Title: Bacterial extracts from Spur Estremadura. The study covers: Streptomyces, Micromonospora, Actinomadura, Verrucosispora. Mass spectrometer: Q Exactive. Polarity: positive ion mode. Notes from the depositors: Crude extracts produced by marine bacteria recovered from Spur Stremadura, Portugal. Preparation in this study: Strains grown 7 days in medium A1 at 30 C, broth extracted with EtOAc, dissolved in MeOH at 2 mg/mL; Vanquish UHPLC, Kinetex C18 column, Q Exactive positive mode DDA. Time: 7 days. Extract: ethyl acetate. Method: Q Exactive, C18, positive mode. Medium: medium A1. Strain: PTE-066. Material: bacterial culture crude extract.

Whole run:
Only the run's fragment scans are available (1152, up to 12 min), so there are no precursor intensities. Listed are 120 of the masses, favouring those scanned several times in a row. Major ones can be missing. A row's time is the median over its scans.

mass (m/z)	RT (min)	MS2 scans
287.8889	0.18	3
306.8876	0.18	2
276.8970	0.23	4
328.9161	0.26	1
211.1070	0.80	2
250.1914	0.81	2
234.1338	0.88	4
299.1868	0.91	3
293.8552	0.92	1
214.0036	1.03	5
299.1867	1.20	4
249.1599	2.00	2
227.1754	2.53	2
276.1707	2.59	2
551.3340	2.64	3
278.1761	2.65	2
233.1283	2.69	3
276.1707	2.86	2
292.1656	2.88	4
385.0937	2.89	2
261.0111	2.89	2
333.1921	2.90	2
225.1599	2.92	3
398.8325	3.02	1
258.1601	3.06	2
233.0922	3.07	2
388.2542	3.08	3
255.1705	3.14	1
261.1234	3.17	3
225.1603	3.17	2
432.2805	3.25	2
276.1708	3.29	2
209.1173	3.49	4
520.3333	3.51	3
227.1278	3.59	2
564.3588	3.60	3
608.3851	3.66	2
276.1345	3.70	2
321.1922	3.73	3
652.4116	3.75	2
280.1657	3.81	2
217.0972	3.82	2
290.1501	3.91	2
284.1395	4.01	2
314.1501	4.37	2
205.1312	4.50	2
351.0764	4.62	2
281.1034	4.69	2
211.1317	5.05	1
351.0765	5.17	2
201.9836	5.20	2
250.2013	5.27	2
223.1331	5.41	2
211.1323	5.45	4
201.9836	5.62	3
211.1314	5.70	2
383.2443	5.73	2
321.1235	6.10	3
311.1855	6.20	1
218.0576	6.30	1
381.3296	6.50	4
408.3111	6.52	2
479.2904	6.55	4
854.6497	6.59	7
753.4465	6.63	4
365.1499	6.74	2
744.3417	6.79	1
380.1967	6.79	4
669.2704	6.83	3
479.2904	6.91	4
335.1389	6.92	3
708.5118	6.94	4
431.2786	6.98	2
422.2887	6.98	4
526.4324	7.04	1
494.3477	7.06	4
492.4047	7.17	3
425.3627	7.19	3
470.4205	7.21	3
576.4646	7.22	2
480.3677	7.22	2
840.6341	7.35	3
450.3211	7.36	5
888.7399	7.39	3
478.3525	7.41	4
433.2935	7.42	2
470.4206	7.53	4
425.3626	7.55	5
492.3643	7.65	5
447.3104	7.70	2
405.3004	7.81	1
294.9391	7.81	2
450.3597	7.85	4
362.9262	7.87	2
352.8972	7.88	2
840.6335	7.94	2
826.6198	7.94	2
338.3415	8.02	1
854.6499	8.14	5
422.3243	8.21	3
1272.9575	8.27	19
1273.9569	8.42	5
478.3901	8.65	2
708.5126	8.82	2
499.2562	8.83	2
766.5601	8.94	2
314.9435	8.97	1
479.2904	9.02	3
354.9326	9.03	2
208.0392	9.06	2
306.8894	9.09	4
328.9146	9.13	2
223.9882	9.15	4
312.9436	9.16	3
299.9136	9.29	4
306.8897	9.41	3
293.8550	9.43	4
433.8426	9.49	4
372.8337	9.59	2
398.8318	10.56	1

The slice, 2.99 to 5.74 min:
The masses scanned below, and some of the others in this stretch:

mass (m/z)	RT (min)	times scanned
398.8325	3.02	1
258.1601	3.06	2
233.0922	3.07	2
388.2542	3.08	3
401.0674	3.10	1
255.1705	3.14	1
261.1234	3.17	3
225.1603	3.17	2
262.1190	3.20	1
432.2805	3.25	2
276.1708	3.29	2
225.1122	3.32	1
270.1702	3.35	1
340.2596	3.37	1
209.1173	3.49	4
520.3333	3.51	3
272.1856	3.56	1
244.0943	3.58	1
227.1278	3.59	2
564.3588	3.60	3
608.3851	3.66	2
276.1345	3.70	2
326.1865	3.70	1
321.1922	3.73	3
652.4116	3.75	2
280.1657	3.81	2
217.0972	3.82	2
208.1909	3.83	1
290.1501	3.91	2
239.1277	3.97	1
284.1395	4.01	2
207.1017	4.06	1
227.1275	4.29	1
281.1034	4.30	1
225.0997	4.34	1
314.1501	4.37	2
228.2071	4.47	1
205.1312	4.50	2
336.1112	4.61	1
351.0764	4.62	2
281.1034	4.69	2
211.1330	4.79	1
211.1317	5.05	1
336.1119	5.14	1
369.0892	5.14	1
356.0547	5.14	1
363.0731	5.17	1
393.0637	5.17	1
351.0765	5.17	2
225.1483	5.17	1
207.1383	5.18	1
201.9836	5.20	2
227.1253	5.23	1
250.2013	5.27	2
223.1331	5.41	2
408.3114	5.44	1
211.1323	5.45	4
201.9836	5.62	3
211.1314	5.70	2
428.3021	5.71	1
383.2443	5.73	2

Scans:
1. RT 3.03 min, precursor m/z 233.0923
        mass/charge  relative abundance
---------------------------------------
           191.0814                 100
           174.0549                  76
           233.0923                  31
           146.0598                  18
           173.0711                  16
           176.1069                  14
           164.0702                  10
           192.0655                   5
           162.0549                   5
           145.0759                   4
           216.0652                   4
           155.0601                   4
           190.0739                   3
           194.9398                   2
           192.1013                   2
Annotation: C12H13N2O3+; most likely C12H12N2O3 as [M+H]+. No structure assigned. Confidence 0.78.
Annotated peaks: 145.0759: C9H9N2+; 146.0598: C9H8NO+; 162.0549: C9H8NO2+; 164.0702: C9H10NO2+; 173.0711: C10H9N2O+; 174.0549: C10H8NO2+; 191.0814: C10H11N2O2+; 192.0655: C10H10NO3+; 233.0923: precursor

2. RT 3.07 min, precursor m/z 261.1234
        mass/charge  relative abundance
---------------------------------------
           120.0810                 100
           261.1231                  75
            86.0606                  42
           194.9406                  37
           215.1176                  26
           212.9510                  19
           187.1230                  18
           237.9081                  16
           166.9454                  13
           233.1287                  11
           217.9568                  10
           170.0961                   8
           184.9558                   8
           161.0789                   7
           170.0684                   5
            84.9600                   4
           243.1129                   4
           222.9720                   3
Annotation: C14H17N2O3+; most likely C14H16N2O3 as [M+H]+. No structure assigned. Confidence 0.95. Class: Carboxylic acids and derivatives.
Annotated peaks: 86.0606: C4H8NO+; 120.0810: C8H10N+; 170.0961: C12H12N+; 187.1230: C12H15N2+; 215.1176: C13H15N2O+; 233.1287: C13H17N2O2+; 261.1231: precursor
Structure candidates for C14H16N2O3 [M+H]+, most likely first: cyclo(-L-Phe-D-6-Hyp), O=C1C(Cc2ccccc2)N=C(O)C2(O)CCCN12 (12%); cyclo(Phe-4-Hyp), O=C1C(Cc2ccccc2)N=C(O)C2CC(O)CN12 (12%); 3S-hydroxylcyclo(S-Pro-S-Phe), O=C1NC(Cc2ccccc2)C(=O)N2C(O)CCC12 (3%); other (73%)

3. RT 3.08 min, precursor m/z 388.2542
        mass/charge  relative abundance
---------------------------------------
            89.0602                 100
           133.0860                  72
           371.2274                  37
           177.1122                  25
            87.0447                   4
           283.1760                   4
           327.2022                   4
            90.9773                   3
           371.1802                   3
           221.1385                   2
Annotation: Best structure, with high confidence: Octaethylene glycol, OCCOCCOCCOCCOCCOCCOCCOCCO (C16H34O9, [M+NH4]+). Confidence 0.91. Class: Organooxygen compounds.
Annotated peaks: 87.0447: C4H7O2+; 89.0602: C4H9O2+ (*CCOCCO); 133.0860: C6H13O3+ (*CCOCCOCCO); 177.1122: C8H17O4+ (*CCOCCOCCOCCO); 283.1760: C12H27O7+ (*OCCOCCOCCOCCOCCOCCO); 371.2274: C16H35O9+
Structure candidates for C16H34O9 [M+NH4]+, most likely first: Octaethylene glycol, OCCOCCOCCOCCOCCOCCOCCOCCO (91%); other (9%)

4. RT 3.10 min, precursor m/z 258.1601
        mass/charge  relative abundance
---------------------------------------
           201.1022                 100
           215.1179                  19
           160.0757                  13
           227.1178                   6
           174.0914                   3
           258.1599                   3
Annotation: C15H20N3O+; most likely C15H19N3O as [M+H]+. No structure assigned. Confidence 0.87.
Annotated peaks: 160.0757: C10H10NO+; 201.1022: C12H13N2O+; 215.1179: C13H15N2O+; 227.1178: C14H15N2O+; 258.1599: precursor

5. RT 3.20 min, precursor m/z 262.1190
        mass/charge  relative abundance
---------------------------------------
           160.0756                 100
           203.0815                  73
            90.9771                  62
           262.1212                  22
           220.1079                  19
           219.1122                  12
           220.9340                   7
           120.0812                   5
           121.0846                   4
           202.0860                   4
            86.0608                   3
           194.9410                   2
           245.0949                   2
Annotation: Ion formula probably C13H16N3O3+. Confidence 0.55.
Annotated peaks: 120.0812: C8H10N+; 160.0756: C10H10NO+; 203.0815: C11H11N2O2+; 219.1122: C12H15N2O2+; 220.1079: C11H14N3O2+; 262.1212: precursor

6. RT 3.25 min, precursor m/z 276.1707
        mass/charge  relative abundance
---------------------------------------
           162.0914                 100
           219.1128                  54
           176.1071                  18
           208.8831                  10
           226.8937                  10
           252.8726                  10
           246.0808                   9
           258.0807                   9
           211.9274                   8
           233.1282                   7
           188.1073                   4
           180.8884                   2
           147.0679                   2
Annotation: [M+H]+ of C15H21N3O2. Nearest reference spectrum Physostigmine, CN=C(O)Oc1ccc2c(c1)C1(C)CCN(C)C1N2C; the fit is partial, so an isomer is as likely. Class: Organoheterocyclic compounds > Indoles and derivatives.
Annotated peaks: 162.0914: C10H12NO+; 176.1071: C11H14NO+; 188.1073: C12H14NO+; 219.1128: C12H15N2O2+; 233.1282: C13H17N2O2+

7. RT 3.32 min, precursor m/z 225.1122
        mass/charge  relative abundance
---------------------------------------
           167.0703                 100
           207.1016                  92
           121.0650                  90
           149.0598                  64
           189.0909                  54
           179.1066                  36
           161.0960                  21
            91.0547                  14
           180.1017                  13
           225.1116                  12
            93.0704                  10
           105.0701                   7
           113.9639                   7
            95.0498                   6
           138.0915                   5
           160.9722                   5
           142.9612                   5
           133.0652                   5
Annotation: Ion formula C12H17O4+; adduct and structure open. Confidence 1.00.
Annotated peaks: 91.0547: C7H7+; 93.0704: C7H9+; 95.0498: C6H7O+; 105.0701: C8H9+; 121.0650: C8H9O+; 133.0652: C9H9O+; 149.0598: C9H9O2+; 161.0960: C11H13O+; 167.0703: C9H11O3+; 179.1066: C11H15O2+; 189.0909: C12H13O2+; 207.1016: C12H15O3+; 225.1116: precursor

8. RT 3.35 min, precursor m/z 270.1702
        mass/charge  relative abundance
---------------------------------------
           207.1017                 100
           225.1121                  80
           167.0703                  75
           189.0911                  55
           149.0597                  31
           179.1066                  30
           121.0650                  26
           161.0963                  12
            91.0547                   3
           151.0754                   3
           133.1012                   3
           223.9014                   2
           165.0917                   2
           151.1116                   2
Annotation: C14H24NO4+; most likely C14H20O4 as [M+NH4]+. No structure assigned. Confidence 0.84.
Annotated peaks: 121.0650: C8H9O+; 161.0963: C11H13O+; 167.0703: C9H11O3+; 179.1066: C11H15O2+; 189.0911: C12H13O2+; 207.1017: C12H15O3+; 225.1121: C12H17O4+

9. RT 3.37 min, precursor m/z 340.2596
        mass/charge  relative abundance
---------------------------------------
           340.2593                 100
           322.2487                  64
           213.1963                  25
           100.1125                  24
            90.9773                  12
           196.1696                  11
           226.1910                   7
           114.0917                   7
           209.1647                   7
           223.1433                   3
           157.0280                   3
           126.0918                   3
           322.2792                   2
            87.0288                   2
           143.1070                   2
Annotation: C18H34N3O3+; most likely C18H33N3O3 as [M+H]+. No structure assigned. Confidence 0.93. Class: Lactams.
Annotated peaks: 100.1125: C6H14N+; 114.0917: C6H12NO+; 126.0918: C7H12NO+; 196.1696: C12H22NO+; 209.1647: C12H21N2O+; 213.1963: C12H25N2O+; 223.1433: C12H19N2O2+; 226.1910: C12H24N3O+; 322.2487: C18H32N3O2+; 340.2593: precursor
Structure candidates for C18H33N3O3 [M+H]+, most likely first: O=C1CCCCCNC(=O)CCCCC(=O)NCCCCCCN1 (in silico) (18%); O=C1CCCCCNC(=O)CCCCCNC(=O)CCCCCN1 (16%); other (66%)

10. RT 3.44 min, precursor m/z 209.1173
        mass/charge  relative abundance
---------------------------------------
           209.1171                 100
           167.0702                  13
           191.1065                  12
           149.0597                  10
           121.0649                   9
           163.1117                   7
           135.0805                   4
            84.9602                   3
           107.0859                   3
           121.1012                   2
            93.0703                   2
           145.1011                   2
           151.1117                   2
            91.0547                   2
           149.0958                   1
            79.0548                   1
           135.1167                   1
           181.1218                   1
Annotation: Ion formula C12H17O3+; adduct and structure open. Confidence 1.00.
Annotated peaks: 79.0548: C6H7+; 91.0547: C7H7+; 93.0703: C7H9+; 107.0859: C8H11+; 121.0649: C8H9O+; 121.1012: C9H13+; 135.0805: C9H11O+; 135.1167: C10H15+; 145.1011: C11H13+; 149.0597: C9H9O2+; 149.0958: C10H13O+; 151.1117: C10H15O+; 163.1117: C11H15O+; 167.0702: C9H11O3+; 181.1218: C11H17O2+; 191.1065: C12H15O2+; 209.1171: precursor

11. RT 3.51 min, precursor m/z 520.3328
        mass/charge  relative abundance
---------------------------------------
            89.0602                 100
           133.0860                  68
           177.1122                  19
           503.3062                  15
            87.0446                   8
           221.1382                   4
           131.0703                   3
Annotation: [M+NH4]+ of undecaethylene glycol (C22H46O12); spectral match. OCCOCCOCCOCCOCCOCCOCCOCCOCCOCCOCCO. Compound class: Organooxygen compounds.
Annotated peaks: 87.0446: C4H7O2+; 89.0602: C4H9O2+ (*CCOCCO); 131.0703: C6H11O3+; 133.0860: C6H13O3+ (*CCOCCOCCO); 177.1122: C8H17O4+ (*CCOCCOCCOCCO); 221.1382: C10H21O5+ (*CCOCCOCCOCCOCCO); 503.3062: C22H47O12+

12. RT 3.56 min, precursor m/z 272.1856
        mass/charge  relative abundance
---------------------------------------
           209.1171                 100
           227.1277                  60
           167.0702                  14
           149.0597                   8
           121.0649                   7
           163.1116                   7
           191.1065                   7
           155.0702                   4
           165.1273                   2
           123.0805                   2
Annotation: C14H26NO4+; most likely C14H22O4 as [M+NH4]+. No structure assigned. Confidence 0.98.
Annotated peaks: 121.0649: C8H9O+; 149.0597: C9H9O2+; 163.1116: C11H15O+; 191.1065: C12H15O2+; 209.1171: C12H17O3+; 227.1277: C12H19O4+

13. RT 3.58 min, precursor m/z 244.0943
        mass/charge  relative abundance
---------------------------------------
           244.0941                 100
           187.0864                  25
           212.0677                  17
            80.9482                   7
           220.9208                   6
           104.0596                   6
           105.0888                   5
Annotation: Ion formula C12H15NNaO3+; adduct and structure open. This ion alone may not settle the call.

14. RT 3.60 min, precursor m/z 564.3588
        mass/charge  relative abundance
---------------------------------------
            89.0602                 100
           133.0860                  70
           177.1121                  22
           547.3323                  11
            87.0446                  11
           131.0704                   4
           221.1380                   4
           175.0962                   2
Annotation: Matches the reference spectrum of dodecaethylene glycol. Formula C24H50O13, ion [M+NH4]+, structure OCCOCCOCCOCCOCCOCCOCCOCCOCCOCCOCCOCCO. Class: Organooxygen compounds.
Annotated peaks: 87.0446: C4H7O2+; 89.0602: C4H9O2+ (*CCOCCO); 131.0704: C6H11O3+; 133.0860: C6H13O3+ (*CCOCCOCCO); 175.0962: C8H15O4+; 177.1121: C8H17O4+ (*CCOCCOCCOCCO); 221.1380: C10H21O5+ (*CCOCCOCCOCCOCCO); 547.3323: C24H51O13+

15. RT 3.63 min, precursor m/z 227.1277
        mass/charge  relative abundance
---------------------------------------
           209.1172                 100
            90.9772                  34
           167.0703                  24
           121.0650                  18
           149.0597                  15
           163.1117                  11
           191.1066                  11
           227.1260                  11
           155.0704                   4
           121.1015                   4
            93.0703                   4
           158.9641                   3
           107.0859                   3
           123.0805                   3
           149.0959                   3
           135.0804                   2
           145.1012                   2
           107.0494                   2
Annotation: C12H19O4+; most likely C12H18O4 as [M+H]+. No structure assigned. Confidence 0.99.
Annotated peaks: 121.0650: C8H9O+; 121.1015: C9H13+; 149.0597: C9H9O2+; 155.0704: C8H11O3+; 163.1117: C11H15O+; 167.0703: C9H11O3+; 191.1066: C12H15O2+; 209.1172: C12H17O3+; 227.1260: precursor

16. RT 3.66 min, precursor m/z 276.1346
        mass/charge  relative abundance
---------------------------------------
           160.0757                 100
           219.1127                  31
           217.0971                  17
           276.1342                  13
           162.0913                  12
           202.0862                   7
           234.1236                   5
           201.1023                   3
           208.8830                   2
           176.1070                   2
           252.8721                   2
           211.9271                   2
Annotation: Ion formula probably C14H18N3O3+. Confidence 0.57.
Annotated peaks: 160.0757: C10H10NO+; 162.0913: C10H12NO+; 202.0862: C12H12NO2+; 217.0971: C12H13N2O2+; 219.1127: C12H15N2O2+; 234.1236: C12H16N3O2+; 276.1342: precursor

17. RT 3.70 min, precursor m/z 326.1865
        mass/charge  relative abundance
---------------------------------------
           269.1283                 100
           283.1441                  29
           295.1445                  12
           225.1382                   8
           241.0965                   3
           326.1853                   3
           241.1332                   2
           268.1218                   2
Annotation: C19H24N3O2+; most likely C19H23N3O2 as [M+H]+. No structure assigned. Confidence 1.00.
Annotated peaks: 225.1382: C15H17N2+; 269.1283: C16H17N2O2+; 283.1441: C17H19N2O2+; 295.1445: C18H19N2O2+; 326.1853: precursor

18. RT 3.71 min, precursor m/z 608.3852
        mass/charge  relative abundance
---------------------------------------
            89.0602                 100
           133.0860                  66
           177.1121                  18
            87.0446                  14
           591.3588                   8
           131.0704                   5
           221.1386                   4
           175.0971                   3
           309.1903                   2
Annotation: Level 3: C26H54O14 | [M+NH4]+ | HO-PEG13-OH or isomer | OCCOCCOCCOCCOCCOCCOCCOCCOCCOCCOCCOCCOCCO.
Annotated peaks: 87.0446: C4H7O2+; 89.0602: C4H9O2+; 133.0860: C6H13O3+; 177.1121: C8H17O4+; 221.1386: C10H21O5+; 309.1903: C14H29O7+

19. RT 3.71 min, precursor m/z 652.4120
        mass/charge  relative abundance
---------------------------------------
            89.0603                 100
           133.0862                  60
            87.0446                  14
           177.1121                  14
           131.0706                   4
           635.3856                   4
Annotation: Level 3: C28H58O15 | [M+NH4]+ | HO-PEG14-OH or isomer | OCCOCCOCCOCCOCCOCCOCCOCCOCCOCCOCCOCCOCCOCCO.
Annotated peaks: 87.0446: C4H7O2+; 89.0603: C4H9O2+; 131.0706: C6H11O3+; 133.0862: C6H13O3+; 177.1121: C8H17O4+; 635.3856: C28H59O15+

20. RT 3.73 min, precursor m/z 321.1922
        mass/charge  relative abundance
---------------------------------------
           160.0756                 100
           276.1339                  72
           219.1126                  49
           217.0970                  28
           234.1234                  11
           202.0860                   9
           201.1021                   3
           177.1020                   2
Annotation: Ion formula probably C16H25N4O3+. Confidence 0.51.
Annotated peaks: 160.0756: C10H10NO+; 202.0860: C12H12NO2+; 217.0970: C12H13N2O2+; 219.1126: C12H15N2O2+; 234.1234: C12H16N3O2+; 276.1339: C14H18N3O3+

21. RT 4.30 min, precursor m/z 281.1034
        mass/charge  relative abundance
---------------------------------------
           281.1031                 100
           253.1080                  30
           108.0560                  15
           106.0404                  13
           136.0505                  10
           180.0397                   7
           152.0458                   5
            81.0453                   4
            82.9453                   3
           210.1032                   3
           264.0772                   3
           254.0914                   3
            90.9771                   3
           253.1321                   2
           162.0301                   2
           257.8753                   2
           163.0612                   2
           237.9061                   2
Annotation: Tentatively O=c1[nH]c(=Cc2cnc[nH]2)c(=O)[nH]c1=Cc1ccccc1 (C15H12N4O2, [M+H]+). Confidence 0.54. Class: Diazines.
Annotated peaks: 81.0453: C4H5N2+; 106.0404: C5H4N3+; 108.0560: C5H6N3+; 136.0505: C6H6N3O+; 152.0458: C6H6N3O2+; 162.0301: C7H4N3O2+; 163.0612: C7H7N4O+; 210.1032: C13H12N3+; 253.1080: C14H13N4O+; 254.0914: C14H12N3O2+; 264.0772: C15H10N3O2+; 281.1031: precursor
Structure candidates for C15H12N4O2 [M+H]+, most likely first: O=c1[nH]c(=Cc2cnc[nH]2)c(=O)[nH]c1=Cc1ccccc1 (54%); O=c1[nH]c(=Cc2ncc[nH]2)c(=O)[nH]c1=Cc1ccccc1 (11%); other (35%)

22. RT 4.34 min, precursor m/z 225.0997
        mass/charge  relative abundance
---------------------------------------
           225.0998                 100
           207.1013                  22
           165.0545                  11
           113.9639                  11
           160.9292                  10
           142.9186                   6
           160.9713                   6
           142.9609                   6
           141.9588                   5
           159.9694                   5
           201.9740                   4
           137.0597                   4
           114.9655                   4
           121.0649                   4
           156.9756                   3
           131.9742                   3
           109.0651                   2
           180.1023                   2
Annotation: Small ions: 121.0649 C8H9O+, 109.0651 C7H9O+. No formula scored well. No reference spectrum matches.

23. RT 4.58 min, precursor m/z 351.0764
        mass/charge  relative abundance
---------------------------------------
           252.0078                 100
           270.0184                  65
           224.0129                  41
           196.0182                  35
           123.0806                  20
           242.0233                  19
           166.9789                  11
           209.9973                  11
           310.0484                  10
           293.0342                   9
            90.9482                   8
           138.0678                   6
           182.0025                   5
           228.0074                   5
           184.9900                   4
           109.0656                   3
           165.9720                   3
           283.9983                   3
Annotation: Reads as iron adduct ion (FeC15H21NO5+). Confidence 0.70.

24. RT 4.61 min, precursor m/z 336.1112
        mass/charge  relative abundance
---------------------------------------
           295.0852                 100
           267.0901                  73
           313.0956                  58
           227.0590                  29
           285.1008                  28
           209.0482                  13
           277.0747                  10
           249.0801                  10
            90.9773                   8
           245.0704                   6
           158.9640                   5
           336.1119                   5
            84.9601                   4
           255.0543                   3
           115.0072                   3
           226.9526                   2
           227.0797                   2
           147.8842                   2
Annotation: Reads as metal adduct ion. Confidence 0.50.

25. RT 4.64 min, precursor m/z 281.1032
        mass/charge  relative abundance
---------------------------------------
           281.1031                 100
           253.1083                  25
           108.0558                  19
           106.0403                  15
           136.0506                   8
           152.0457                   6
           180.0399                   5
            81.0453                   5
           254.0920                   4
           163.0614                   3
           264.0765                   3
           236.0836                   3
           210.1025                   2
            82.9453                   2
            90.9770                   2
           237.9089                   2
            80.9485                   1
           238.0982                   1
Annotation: Tentatively O=c1[nH]c(=Cc2cnc[nH]2)c(=O)[nH]c1=Cc1ccccc1 (C15H12N4O2, [M+H]+). Confidence 0.54. Class: Diazines.
Annotated peaks: 81.0453: C4H5N2+; 106.0403: C5H4N3+; 108.0558: C5H6N3+; 136.0506: C6H6N3O+; 152.0457: C6H6N3O2+; 163.0614: C7H7N4O+; 210.1025: C13H12N3+; 238.0982: C14H12N3O+; 253.1083: C14H13N4O+; 254.0920: C14H12N3O2+; 264.0765: C15H10N3O2+; 281.1031: precursor
Structure candidates for C15H12N4O2 [M+H]+, most likely first: O=c1[nH]c(=Cc2cnc[nH]2)c(=O)[nH]c1=Cc1ccccc1 (54%); O=c1[nH]c(=Cc2ncc[nH]2)c(=O)[nH]c1=Cc1ccccc1 (11%); other (35%)

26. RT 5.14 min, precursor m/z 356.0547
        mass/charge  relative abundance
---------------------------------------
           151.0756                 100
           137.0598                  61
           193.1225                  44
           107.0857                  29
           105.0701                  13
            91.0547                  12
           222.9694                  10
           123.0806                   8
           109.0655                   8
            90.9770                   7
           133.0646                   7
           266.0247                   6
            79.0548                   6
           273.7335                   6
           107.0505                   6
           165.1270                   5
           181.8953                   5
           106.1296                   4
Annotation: Small ions: 123.0806 C8H11O+, 109.0655 C7H9O+, 107.0857 C8H11+, 105.0701 C8H9+, 91.0547 C7H7+, 79.0548 C6H7+. No formula scored well. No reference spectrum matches.

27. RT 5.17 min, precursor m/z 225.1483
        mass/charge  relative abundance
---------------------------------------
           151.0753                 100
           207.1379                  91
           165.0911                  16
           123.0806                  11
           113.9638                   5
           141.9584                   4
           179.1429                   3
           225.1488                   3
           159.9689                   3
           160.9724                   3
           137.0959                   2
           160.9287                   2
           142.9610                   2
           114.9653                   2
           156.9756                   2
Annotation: C13H21O3+; most likely C13H20O3 as [M+H]+. No structure assigned. A better scan would help confirm this. Confidence 0.88.
Annotated peaks: 123.0806: C8H11O+; 151.0753: C9H11O2+; 165.0911: C10H13O2+; 207.1379: C13H19O2+; 225.1488: precursor

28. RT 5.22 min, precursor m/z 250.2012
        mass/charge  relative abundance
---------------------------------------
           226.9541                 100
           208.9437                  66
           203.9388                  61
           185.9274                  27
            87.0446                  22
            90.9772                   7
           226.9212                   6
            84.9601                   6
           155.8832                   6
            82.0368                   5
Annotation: Reads as inorganic or metal-containing ion. Confidence 0.80.

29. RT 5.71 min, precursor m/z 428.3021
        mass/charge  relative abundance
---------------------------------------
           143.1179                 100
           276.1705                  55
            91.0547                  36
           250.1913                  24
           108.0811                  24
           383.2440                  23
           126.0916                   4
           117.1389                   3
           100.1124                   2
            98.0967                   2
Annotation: Neutral losses: C2H7N to 383.2440. Tentative formulas, best first: C24H38N5O2+, score 0.58. If right, neutral C24H37N5O2, [M+H]+. If C24H38N5O2+: assigned product ions: 383.2440 C22H31N4O2+, 276.1705 C15H22N3O2+, 250.1913 C14H24N3O+, 143.1179 C7H15N2O+, 126.0916 C7H12NO+, 108.0811 C7H10N+, 91.0547 C7H7+. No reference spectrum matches.

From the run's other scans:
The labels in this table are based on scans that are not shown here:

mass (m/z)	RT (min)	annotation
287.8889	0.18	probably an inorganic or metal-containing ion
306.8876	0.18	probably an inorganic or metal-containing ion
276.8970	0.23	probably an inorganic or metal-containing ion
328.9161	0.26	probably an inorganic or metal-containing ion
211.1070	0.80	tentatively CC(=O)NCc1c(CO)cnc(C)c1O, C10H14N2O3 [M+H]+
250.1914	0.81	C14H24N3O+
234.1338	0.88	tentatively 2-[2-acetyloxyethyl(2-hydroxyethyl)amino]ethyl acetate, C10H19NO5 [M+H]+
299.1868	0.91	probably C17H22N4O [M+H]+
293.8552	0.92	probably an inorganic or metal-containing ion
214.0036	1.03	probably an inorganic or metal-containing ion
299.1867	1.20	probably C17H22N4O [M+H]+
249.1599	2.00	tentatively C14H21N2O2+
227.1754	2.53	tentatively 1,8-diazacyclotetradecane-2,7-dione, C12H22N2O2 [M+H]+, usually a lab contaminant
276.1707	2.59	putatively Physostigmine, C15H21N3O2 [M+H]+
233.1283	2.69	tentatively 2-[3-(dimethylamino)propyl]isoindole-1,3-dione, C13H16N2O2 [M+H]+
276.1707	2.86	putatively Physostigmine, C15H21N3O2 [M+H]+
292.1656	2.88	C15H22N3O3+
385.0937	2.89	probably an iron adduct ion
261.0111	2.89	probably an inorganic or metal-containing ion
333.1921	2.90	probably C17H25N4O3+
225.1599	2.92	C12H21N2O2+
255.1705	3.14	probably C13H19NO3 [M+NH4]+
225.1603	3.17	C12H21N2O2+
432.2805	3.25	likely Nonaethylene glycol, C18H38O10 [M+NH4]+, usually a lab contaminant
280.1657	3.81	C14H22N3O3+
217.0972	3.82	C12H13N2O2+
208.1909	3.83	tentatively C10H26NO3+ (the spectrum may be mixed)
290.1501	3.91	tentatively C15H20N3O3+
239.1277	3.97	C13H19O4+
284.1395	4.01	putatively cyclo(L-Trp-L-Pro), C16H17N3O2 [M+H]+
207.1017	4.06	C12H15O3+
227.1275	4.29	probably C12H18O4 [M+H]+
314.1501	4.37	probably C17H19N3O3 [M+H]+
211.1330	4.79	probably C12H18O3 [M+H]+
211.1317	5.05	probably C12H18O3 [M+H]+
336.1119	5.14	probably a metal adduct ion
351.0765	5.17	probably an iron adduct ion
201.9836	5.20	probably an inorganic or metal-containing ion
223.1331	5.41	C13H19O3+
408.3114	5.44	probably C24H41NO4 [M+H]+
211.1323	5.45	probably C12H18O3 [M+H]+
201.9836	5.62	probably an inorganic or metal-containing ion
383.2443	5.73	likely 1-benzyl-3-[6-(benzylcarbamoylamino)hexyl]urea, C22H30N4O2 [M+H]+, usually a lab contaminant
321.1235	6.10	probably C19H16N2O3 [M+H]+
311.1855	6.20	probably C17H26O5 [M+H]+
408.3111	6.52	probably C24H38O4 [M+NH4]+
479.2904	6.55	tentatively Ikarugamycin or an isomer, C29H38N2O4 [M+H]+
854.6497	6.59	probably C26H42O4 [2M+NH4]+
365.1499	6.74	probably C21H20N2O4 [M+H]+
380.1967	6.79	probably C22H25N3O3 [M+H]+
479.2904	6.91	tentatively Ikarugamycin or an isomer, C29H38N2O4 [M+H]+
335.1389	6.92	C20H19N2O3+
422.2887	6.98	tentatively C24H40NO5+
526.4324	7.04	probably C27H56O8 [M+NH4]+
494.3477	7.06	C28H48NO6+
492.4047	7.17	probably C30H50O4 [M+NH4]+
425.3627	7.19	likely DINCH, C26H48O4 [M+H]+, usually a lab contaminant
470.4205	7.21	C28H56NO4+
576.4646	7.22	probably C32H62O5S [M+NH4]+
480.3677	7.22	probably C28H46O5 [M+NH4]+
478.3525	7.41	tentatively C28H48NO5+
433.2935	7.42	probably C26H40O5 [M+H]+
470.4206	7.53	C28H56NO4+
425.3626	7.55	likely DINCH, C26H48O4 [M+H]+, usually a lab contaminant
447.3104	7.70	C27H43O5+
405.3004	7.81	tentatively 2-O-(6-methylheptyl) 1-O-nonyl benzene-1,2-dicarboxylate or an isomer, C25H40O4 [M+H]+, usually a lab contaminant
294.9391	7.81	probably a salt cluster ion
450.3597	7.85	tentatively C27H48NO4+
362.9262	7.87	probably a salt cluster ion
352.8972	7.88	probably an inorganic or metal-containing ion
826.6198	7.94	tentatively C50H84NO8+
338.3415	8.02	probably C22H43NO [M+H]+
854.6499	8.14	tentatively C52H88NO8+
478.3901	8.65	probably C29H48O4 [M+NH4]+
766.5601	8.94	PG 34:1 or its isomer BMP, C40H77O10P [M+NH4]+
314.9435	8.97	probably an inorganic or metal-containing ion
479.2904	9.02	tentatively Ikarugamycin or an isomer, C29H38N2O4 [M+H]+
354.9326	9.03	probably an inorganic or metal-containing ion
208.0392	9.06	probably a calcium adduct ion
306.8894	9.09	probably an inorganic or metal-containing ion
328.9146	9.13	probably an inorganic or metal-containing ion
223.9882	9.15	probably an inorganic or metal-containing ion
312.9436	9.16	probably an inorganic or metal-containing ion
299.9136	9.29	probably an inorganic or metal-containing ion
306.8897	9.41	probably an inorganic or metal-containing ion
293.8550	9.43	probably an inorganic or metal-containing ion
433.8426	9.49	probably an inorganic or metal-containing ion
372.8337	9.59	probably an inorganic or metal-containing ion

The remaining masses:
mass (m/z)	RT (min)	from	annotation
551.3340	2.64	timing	probably [2M+H]+ of the molecule that gives 276.1707 (putatively Physostigmine)
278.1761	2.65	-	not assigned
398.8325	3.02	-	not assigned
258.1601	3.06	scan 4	probably C15H19N3O [M+H]+
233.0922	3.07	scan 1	probably C12H12N2O3 [M+H]+
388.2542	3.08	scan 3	Octaethylene glycol, C16H34O9 [M+NH4]+, usually a lab contaminant
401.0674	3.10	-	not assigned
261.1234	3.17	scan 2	probably C14H16N2O3 [M+H]+
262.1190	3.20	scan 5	tentatively C13H16N3O3+
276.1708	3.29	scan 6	tentatively Physostigmine or an isomer, C15H21N3O2 [M+H]+
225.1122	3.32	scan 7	C12H17O4+
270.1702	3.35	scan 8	probably C14H20O4 [M+NH4]+
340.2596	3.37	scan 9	probably C18H33N3O3 [M+H]+
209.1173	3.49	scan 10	C12H17O3+
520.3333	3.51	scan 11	putatively undecaethylene glycol, C22H46O12 [M+NH4]+, usually a lab contaminant
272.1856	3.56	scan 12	probably C14H22O4 [M+NH4]+
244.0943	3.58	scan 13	probably C12H15NNaO3+
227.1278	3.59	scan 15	probably C12H18O4 [M+H]+
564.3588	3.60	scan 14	putatively dodecaethylene glycol, C24H50O13 [M+NH4]+, usually a lab contaminant
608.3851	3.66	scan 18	tentatively HO-PEG13-OH or an isomer, C26H54O14 [M+NH4]+, usually a lab contaminant
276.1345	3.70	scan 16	tentatively C14H18N3O3+
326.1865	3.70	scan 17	probably C19H23N3O2 [M+H]+
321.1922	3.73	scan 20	tentatively C16H25N4O3+
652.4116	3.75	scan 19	tentatively HO-PEG14-OH or an isomer, C28H58O15 [M+NH4]+, usually a lab contaminant
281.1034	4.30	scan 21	tentatively O=c1[nH]c(=Cc2cnc[nH]2)c(=O)[nH]c1=Cc1ccccc1, C15H12N4O2 [M+H]+
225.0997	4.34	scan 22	not assigned
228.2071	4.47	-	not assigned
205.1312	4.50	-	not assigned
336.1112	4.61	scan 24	probably a metal adduct ion
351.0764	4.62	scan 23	probably an iron adduct ion
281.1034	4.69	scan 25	tentatively O=c1[nH]c(=Cc2cnc[nH]2)c(=O)[nH]c1=Cc1ccccc1, C15H12N4O2 [M+H]+
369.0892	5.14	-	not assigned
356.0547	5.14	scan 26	not assigned
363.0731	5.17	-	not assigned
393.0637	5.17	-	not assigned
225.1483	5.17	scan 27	probably C13H20O3 [M+H]+
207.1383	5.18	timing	probably [M+H-H2O]+ of the molecule that gives 225.1483 (C13H20O3)
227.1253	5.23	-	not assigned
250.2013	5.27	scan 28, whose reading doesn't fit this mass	not assigned
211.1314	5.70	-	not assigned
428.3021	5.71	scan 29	not assigned
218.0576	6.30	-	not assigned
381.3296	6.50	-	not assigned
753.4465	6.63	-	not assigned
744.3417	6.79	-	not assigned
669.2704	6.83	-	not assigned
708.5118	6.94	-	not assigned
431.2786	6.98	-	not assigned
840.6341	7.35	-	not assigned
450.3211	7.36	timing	probably [M+NH4]+ of the molecule that gives 433.2935 (C26H40O5)
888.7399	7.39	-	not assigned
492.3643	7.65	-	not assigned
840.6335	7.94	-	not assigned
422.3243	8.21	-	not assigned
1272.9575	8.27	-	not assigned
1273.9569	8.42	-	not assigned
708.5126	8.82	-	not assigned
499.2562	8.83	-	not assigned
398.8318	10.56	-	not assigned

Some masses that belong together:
- At 2.59 min, 2 masses probably come from one molecule, putatively Physostigmine (C15H21N3O2): 276.1707 [M+H]+ and 551.3340 [2M+H]+.
- At 5.17 min, 2 masses probably come from one molecule, C13H20O3: 225.1483 [M+H]+ and 207.1383 [M+H-H2O]+.
- At 7.42 min, 2 masses probably come from one molecule, C26H40O5: 433.2935 [M+H]+ and 450.3211 [M+NH4]+.